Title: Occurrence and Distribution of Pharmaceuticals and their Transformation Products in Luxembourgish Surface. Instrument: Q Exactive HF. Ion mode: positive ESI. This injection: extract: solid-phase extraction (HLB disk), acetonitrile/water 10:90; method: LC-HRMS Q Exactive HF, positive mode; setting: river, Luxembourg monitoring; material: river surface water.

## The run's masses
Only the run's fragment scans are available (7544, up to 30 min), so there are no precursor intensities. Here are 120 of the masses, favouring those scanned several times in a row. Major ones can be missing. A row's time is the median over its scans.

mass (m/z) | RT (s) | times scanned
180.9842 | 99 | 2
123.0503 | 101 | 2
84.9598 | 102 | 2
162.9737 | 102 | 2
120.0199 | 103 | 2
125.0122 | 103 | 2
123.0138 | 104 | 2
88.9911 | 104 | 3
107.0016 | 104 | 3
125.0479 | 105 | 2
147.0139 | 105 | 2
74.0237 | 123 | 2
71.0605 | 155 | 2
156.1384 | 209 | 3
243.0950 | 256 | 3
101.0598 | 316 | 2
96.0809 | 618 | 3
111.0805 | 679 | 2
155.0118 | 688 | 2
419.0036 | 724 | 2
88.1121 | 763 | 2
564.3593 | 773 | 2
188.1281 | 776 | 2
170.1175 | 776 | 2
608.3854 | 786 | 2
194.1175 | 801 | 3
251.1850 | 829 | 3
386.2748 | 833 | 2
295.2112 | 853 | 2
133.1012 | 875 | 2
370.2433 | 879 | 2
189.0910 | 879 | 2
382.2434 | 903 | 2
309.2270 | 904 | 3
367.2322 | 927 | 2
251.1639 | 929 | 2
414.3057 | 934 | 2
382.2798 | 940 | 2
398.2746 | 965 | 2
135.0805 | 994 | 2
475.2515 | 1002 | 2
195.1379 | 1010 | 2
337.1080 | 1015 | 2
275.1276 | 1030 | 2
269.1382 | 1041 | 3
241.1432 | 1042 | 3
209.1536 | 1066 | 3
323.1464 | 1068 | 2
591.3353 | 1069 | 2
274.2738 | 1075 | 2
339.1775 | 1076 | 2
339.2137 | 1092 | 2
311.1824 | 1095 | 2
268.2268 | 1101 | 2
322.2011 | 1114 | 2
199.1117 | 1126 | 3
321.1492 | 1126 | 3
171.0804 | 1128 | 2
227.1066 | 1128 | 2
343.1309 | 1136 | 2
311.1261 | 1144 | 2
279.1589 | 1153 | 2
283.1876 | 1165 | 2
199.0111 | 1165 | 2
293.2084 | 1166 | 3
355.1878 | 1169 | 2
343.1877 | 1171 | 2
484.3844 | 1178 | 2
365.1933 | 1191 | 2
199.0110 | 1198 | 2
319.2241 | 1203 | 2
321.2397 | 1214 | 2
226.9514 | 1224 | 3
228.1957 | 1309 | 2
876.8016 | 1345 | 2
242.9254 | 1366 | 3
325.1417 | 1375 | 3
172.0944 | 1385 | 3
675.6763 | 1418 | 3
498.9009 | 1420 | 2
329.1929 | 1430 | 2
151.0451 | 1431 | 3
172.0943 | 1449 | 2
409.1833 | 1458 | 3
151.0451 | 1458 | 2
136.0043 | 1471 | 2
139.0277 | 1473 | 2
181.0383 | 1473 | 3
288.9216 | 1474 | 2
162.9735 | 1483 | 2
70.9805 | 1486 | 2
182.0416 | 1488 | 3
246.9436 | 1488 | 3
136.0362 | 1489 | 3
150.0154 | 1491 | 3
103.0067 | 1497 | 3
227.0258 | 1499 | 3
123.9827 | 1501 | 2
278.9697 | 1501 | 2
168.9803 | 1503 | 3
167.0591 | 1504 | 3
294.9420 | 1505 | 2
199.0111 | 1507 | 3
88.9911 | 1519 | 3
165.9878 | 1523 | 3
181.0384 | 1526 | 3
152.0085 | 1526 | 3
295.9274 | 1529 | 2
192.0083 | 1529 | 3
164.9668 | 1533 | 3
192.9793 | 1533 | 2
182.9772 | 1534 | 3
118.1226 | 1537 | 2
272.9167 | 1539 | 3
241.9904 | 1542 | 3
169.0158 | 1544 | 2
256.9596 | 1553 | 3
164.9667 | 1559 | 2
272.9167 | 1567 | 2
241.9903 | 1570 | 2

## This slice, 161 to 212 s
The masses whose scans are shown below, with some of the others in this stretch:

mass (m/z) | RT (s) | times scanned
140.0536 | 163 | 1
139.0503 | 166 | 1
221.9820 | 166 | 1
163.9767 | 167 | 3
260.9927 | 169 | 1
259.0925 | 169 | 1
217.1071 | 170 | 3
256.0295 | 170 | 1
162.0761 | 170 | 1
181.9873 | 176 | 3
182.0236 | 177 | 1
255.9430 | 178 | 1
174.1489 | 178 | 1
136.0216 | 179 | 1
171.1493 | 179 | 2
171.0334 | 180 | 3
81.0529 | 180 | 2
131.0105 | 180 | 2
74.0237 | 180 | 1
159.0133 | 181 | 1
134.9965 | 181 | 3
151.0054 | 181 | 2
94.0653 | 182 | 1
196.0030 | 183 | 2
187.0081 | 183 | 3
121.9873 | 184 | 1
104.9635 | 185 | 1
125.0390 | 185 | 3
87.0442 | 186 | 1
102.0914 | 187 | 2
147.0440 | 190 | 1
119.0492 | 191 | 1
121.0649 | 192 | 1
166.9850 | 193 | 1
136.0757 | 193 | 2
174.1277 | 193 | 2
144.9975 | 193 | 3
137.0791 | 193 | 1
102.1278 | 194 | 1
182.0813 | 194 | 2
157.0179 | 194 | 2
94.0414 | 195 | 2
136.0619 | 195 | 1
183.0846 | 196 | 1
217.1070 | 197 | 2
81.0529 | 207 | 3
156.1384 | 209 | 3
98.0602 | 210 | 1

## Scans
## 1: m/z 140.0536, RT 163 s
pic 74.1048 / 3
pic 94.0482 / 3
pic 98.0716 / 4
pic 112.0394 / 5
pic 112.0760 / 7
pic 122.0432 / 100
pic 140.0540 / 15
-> Ion formula C6H7N2O2+; adduct and structure open. The selected precursor is its M+1 isotope peak.

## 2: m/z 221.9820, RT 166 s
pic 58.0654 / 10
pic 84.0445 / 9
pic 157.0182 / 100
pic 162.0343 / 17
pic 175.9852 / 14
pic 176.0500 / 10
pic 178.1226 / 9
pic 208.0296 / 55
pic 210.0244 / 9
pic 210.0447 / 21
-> No formula scored well. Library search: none.

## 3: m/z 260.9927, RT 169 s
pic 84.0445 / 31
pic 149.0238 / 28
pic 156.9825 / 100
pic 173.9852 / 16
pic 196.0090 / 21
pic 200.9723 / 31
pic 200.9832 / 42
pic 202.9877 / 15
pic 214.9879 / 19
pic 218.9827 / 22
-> Losses from the precursor: C2H2O to 218.9827, CH2O2 to 214.9879, C2H4O2 to 200.9723. No formula scored well. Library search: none.

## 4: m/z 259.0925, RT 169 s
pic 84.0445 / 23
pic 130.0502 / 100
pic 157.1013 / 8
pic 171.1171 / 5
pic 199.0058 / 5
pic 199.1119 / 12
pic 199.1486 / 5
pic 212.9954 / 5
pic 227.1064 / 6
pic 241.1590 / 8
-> Ion formula C10H15N2O6+; adduct and structure open. Confidence 1.00. Class: Carboxylic acids and derivatives.
Assigned peaks: 84.0445: C4H6NO+ loss of C6H9NO5; 130.0502: C5H8NO3+ loss of C5H7NO3

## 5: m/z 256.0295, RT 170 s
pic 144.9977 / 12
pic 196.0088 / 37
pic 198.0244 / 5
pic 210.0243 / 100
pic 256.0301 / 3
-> Losses from the precursor: CH2O2 to 210.0243, C2H4O2 to 196.0088. No formula scored well. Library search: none.

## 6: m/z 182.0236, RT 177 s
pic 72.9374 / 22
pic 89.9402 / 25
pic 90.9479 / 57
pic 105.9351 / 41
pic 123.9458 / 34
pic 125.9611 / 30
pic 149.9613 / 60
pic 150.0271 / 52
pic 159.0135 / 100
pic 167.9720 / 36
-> Likely iron adduct ion: FeC4H14O4+. Confidence 0.90.

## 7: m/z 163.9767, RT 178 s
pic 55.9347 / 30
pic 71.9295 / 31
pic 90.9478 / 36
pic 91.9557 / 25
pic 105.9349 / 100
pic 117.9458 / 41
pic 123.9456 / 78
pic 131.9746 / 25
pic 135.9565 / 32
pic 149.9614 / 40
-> Likely inorganic or metal-containing ion. Confidence 0.80.

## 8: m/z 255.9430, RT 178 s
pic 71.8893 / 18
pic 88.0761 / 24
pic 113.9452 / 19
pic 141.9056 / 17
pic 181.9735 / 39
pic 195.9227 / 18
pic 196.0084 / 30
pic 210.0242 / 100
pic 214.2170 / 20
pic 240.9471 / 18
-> Losses from the precursor: C2H4O2 to 195.9227. No formula scored well. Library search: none.

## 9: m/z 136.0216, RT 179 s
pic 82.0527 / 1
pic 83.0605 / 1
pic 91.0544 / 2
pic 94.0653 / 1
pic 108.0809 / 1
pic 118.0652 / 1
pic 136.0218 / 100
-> Ion formula C7H6NS+; adduct and structure open. This scan alone may not settle the call.

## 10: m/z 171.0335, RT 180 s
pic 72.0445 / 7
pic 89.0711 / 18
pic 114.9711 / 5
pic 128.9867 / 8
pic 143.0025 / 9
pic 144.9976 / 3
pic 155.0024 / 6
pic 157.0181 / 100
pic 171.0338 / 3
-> Likely calcium adduct ion: CaC7H10NNa+. Confidence 0.72.

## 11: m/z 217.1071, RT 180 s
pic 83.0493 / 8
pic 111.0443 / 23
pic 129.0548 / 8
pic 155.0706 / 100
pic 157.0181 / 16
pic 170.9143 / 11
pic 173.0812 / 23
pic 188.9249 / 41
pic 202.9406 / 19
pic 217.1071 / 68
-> Ion C10H17O5+, likely [M+H]+ of C10H16O5; structure open. Confidence 0.79.
Structure candidates, most likely first: Lactone G (AA-DEG), O=C1CCCCC(=O)OCCOCCO1 as [M+H]+ 0.21; bis(2-hydroxyethyl) hexanedioate, O=C(CCCCC(=O)OCCO)OCCO as [M+H-H2O]+ 0.06; not listed 0.73
Assigned peaks: 83.0493: C5H7O+ loss of C5H10O4; 111.0443: C6H7O2+ loss of C4H10O3; 129.0548: C6H9O3+ loss of C4H8O2; 155.0706: C8H11O3+ loss of C2H6O2; 173.0812: C8H13O4+ loss of C2H4O; 217.1071: C10H17O5+ (precursor)

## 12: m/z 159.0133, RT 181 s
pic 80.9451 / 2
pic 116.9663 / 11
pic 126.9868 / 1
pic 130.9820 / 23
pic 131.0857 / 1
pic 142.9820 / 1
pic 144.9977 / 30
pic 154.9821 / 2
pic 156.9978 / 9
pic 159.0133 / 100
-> Losses from the precursor: C2H4 to 130.9820, C3H6 to 116.9663. No formula scored well. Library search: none.

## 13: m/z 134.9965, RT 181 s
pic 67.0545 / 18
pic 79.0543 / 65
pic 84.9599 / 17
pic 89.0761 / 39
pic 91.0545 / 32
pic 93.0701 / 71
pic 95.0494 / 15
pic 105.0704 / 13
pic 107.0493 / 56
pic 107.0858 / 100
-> No formula scored well. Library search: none.

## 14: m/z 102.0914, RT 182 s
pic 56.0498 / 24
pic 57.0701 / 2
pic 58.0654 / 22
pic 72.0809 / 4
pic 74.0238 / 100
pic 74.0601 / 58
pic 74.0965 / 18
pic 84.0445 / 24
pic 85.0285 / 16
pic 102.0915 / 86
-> Ion formula C5H12NO+; adduct and structure open.

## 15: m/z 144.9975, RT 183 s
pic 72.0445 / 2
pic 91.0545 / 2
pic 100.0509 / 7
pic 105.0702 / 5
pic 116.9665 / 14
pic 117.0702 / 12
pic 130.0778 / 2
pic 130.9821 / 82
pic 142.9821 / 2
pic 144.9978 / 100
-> Likely inorganic or metal-containing ion. Confidence 0.80.

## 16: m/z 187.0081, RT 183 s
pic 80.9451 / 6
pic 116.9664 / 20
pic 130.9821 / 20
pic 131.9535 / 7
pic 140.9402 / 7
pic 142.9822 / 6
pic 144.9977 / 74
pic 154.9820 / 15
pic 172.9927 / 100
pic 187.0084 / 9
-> Losses from the precursor: CH4O to 154.9820, C2H2O to 144.9977. No formula scored well. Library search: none.

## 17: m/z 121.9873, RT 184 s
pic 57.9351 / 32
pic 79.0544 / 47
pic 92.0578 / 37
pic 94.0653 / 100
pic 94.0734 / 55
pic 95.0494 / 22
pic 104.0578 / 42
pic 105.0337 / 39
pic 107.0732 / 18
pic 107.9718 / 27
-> No formula scored well. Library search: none.

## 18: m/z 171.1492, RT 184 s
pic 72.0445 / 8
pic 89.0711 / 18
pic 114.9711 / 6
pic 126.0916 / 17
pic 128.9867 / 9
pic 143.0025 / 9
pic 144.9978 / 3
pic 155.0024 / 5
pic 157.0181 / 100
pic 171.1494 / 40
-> Ion formula probably C9H19N2O+. Some main peaks are unassigned, so the spectrum may be mixed.

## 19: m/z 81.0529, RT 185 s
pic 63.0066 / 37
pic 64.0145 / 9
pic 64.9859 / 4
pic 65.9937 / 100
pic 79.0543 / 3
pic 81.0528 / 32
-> Ion formula probably C5H6N+. The selected precursor is its M+1 isotope peak.

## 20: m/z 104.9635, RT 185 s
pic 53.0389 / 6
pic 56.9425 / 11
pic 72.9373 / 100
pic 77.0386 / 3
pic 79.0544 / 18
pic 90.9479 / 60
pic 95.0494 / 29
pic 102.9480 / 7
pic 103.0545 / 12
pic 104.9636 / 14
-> Likely iron adduct ion: FeCH5O2+. Confidence 0.97.

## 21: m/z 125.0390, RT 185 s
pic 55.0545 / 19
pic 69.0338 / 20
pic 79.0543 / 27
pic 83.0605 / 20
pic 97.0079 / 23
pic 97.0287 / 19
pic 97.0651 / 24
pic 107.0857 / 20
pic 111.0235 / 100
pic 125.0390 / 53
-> Losses from the precursor: C2H4 to 97.0079. No formula scored well. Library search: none.

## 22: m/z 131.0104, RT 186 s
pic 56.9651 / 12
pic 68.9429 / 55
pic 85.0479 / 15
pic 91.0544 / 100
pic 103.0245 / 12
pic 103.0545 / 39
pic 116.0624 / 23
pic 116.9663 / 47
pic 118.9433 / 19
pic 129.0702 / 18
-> No formula scored well. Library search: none.

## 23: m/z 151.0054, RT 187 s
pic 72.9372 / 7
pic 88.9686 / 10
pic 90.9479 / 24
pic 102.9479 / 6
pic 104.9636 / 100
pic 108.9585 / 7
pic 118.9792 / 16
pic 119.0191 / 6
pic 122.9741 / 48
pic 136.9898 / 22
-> Likely inorganic or metal-containing ion. Confidence 0.80.

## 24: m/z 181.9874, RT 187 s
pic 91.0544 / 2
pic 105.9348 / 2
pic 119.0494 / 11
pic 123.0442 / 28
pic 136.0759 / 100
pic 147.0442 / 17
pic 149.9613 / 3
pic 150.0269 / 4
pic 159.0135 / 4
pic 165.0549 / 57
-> Likely inorganic or metal-containing ion. This scan alone may not settle the call. Confidence 0.77.

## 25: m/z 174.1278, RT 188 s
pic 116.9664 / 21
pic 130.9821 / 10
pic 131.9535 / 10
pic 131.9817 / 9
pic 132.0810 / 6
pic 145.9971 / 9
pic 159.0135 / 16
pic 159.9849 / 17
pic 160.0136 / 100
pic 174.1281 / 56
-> Ion formula probably C12H16N+. This spectrum alone may not be enough to confirm it. Some main peaks are unassigned, so the spectrum may be mixed.

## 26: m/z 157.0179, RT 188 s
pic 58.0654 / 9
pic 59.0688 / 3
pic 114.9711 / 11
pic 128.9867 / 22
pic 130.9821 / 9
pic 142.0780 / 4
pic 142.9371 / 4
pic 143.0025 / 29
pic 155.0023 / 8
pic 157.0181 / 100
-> Losses from the precursor: C2H4 to 128.9867, C3H6 to 114.9711. No formula scored well. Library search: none.

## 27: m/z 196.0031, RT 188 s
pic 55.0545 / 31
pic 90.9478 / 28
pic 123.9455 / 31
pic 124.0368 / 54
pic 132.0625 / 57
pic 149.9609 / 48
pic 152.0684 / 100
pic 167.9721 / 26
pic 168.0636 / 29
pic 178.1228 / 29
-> Likely iron adduct ion: FeC4H12O5+. This scan alone may not settle the call. Confidence 0.95.

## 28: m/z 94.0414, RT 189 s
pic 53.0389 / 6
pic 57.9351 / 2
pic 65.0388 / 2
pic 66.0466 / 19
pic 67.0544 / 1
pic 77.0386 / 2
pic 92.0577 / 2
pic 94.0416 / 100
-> Losses from the precursor: CO to 66.0466. By mass alone: 77.0386 C6H5+, 65.0388 C5H5+, 53.0389 C4H5+. No formula scored well. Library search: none.

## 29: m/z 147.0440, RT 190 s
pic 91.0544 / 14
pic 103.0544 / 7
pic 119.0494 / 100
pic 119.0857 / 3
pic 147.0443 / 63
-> Ion formula C9H7O2+; adduct and structure open. Possibly formed in the source. Confidence 1.00.
Assigned peaks: 91.0544: C7H7+ loss of C2O2; 103.0544: C8H7+ loss of CO2; 119.0494: C8H7O+ loss of CO; 147.0443: C9H7O2+ (precursor)

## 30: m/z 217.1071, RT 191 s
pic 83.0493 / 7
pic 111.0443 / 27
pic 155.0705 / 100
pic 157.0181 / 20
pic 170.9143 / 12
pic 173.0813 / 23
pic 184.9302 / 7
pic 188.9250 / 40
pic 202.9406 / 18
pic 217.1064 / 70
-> Ion C10H17O5+, likely [M+H]+ of C10H16O5; structure open. Confidence 0.79.
Structure candidates, most likely first: Lactone G (AA-DEG), O=C1CCCCC(=O)OCCOCCO1 as [M+H]+ 0.21; bis(2-hydroxyethyl) hexanedioate, O=C(CCCCC(=O)OCCO)OCCO as [M+H-H2O]+ 0.06; not listed 0.73
Assigned peaks: 83.0493: C5H7O+ loss of C5H10O4; 111.0443: C6H7O2+ loss of C4H10O3; 155.0705: C8H11O3+ loss of C2H6O2; 173.0813: C8H13O4+ loss of C2H4O; 217.1064: C10H17O5+ (precursor)

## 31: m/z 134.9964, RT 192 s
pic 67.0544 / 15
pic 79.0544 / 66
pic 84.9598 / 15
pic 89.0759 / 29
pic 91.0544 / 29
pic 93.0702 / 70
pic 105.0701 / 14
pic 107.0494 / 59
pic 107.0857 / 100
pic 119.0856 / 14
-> No formula scored well. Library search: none.

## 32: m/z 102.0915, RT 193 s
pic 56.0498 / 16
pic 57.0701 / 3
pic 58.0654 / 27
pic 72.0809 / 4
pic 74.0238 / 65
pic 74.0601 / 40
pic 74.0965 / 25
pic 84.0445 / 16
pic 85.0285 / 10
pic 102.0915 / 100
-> Ion formula C5H12NO+; adduct and structure open. Confidence 1.00.
Assigned peaks: 56.0498: C3H6N+ loss of C2H6O; 57.0701: C4H9+ loss of CH3NO; 58.0654: C3H8N+ loss of C2H4O; 72.0809: C4H10N+ loss of CH2O; 74.0601: C3H8NO+ loss of C2H4; 74.0965: C4H12N+ loss of CO; 102.0915: C5H12NO+ (precursor)

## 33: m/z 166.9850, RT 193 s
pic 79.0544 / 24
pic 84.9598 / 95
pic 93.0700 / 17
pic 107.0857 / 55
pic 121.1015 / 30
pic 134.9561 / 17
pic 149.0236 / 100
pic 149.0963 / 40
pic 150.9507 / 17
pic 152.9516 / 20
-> No formula scored well. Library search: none.

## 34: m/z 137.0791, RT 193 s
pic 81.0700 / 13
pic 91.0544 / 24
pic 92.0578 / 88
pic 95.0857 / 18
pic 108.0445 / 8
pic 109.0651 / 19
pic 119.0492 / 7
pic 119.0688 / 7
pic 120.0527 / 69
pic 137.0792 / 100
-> Ion formula C8H10NO+; adduct and structure open. The selected precursor is its M+1 isotope peak.

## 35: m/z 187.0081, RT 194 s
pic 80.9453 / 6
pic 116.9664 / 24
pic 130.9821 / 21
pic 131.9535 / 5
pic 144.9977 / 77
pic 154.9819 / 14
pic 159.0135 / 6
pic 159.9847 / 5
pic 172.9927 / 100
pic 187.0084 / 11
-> Losses from the precursor: CH4O to 154.9819, C2H2O to 144.9977. No formula scored well. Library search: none.

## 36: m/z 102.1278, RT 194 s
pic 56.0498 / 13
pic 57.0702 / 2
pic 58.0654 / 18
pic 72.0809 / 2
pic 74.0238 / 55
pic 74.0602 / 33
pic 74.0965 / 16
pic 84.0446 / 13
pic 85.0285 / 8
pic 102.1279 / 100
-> Ion C6H16N+, likely [M+H]+ of C6H15N; structure open.

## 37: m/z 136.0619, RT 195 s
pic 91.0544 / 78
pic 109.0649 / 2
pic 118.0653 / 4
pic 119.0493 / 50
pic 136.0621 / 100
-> Ion formula C5H6N5+; adduct and structure open.

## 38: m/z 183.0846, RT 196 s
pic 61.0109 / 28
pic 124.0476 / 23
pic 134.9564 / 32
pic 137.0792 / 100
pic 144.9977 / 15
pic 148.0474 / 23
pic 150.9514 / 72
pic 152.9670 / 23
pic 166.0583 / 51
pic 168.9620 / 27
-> Ion formula C9H12NO3+; adduct and structure open. The selected precursor is its M+1 isotope peak.

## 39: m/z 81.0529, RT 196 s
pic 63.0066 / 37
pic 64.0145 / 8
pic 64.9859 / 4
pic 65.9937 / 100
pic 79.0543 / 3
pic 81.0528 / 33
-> Ion formula probably C5H6N+. The selected precursor is its M+1 isotope peak.

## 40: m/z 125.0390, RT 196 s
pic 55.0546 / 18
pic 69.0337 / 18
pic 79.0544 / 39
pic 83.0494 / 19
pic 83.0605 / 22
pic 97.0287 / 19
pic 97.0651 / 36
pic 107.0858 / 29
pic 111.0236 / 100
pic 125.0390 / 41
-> No formula scored well. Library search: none.

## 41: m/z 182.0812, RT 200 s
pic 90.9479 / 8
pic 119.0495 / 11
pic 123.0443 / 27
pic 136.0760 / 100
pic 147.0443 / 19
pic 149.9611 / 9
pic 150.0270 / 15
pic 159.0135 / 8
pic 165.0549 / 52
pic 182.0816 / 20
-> C9H11NO3, seen as [M+H]+; assigned to Tyrosine, NC(Cc1ccc(O)cc1)C(=O)O. Confidence 0.96. Class: Carboxylic acids and derivatives.
Structure candidates for C9H11NO3 [M+H]+, most likely first: Tyrosine, NC(Cc1ccc(O)cc1)C(=O)O 0.96; not listed 0.04
Assigned peaks: 119.0495: C8H7O+ loss of CH5NO2; 123.0443: C7H7O2+ loss of C2H5NO; 136.0760: C8H10NO+ tyrosine immonium; 147.0443: C9H7O2+ loss of H2O + NH3; 165.0549: C9H9O3+ loss of NH3; 182.0816: C9H12NO3+ (precursor)

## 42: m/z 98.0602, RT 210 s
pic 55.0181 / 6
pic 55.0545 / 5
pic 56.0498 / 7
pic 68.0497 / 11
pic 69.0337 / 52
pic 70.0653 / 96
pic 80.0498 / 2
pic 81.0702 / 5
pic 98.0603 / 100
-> Ion formula C5H8NO+; adduct and structure open. Confidence 1.00.
Assigned peaks: 55.0181: C3H3O+ loss of C2H5N; 55.0545: C4H7+ loss of HNCO; 56.0498: C3H6N+ loss of C2H2O; 68.0497: C4H6N+ loss of CH2O; 69.0337: C4H5O+ loss of CH3N; 70.0653: C4H8N+ loss of CO; 98.0603: C5H8NO+ (precursor)

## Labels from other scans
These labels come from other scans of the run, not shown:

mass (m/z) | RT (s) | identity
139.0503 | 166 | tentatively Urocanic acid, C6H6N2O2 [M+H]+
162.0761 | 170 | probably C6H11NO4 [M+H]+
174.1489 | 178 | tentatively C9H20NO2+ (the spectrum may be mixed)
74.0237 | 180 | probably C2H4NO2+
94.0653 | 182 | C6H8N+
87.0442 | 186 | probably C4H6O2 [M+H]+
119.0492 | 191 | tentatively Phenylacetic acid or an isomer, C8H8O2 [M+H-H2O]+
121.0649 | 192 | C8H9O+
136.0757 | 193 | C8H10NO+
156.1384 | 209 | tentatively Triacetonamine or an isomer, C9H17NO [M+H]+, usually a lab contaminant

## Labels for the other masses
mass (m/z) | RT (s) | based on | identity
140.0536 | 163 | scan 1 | perhaps an isotope peak of C6H7N2O2+
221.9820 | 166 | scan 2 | unknown
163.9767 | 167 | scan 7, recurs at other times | probably an inorganic or metal-containing ion (perhaps background, or a peak's tail)
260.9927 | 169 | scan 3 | unknown
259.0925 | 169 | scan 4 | C10H15N2O6+
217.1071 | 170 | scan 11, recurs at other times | probably C10H16O5 [M+H]+ (perhaps background, or a peak's tail)
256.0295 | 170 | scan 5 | unknown
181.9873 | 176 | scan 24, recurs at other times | probably an inorganic or metal-containing ion (perhaps background, or a peak's tail)
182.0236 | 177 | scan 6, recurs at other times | probably an iron adduct ion (perhaps background, or a peak's tail)
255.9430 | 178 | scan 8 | unknown
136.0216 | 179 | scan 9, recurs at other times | probably C7H6NS+ (perhaps background, or a peak's tail)
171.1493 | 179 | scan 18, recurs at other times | tentatively C9H19N2O+ (the spectrum may be mixed) (perhaps background, or a peak's tail)
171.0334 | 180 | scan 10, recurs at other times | probably a calcium adduct ion (perhaps background, or a peak's tail)
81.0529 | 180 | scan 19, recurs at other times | perhaps an isotope peak of C5H6N+ (perhaps background, or a peak's tail)
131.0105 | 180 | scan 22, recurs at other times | unknown (perhaps background, or a peak's tail)
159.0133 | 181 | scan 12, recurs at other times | unknown (perhaps background, or a peak's tail)
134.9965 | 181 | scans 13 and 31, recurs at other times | unknown (perhaps background, or a peak's tail)
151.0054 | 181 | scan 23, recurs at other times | probably an inorganic or metal-containing ion (perhaps background, or a peak's tail)
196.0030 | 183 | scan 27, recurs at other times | probably an iron adduct ion (perhaps background, or a peak's tail)
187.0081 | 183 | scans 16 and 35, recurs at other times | unknown (perhaps background, or a peak's tail)
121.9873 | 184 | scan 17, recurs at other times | unknown (perhaps background, or a peak's tail)
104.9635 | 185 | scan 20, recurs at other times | probably an iron adduct ion (perhaps background, or a peak's tail)
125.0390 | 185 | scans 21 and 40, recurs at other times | unknown (perhaps background, or a peak's tail)
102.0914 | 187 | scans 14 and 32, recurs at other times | probably C5H12NO+ (perhaps background, or a peak's tail)
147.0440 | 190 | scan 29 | C9H7O2+
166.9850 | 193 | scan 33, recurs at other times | unknown (perhaps background, or a peak's tail)
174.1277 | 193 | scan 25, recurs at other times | tentatively C12H16N+ (the spectrum may be mixed) (perhaps background, or a peak's tail)
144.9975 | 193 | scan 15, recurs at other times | probably an inorganic or metal-containing ion (perhaps background, or a peak's tail)
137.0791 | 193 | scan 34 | perhaps an isotope peak of C8H10NO+
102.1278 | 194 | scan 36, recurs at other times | probably C6H15N [M+H]+ (perhaps background, or a peak's tail)
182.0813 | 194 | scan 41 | Tyrosine, C9H11NO3 [M+H]+
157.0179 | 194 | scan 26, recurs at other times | unknown (perhaps background, or a peak's tail)
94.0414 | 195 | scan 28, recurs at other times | unknown (perhaps background, or a peak's tail)
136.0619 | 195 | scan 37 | probably C5H6N5+
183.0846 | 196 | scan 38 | perhaps an isotope peak of C9H12NO3+
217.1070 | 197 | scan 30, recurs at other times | probably C10H16O5 [M+H]+ (perhaps background, or a peak's tail)
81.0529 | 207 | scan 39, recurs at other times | perhaps an isotope peak of C5H6N+ (perhaps background, or a peak's tail)
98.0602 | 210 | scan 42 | C5H8NO+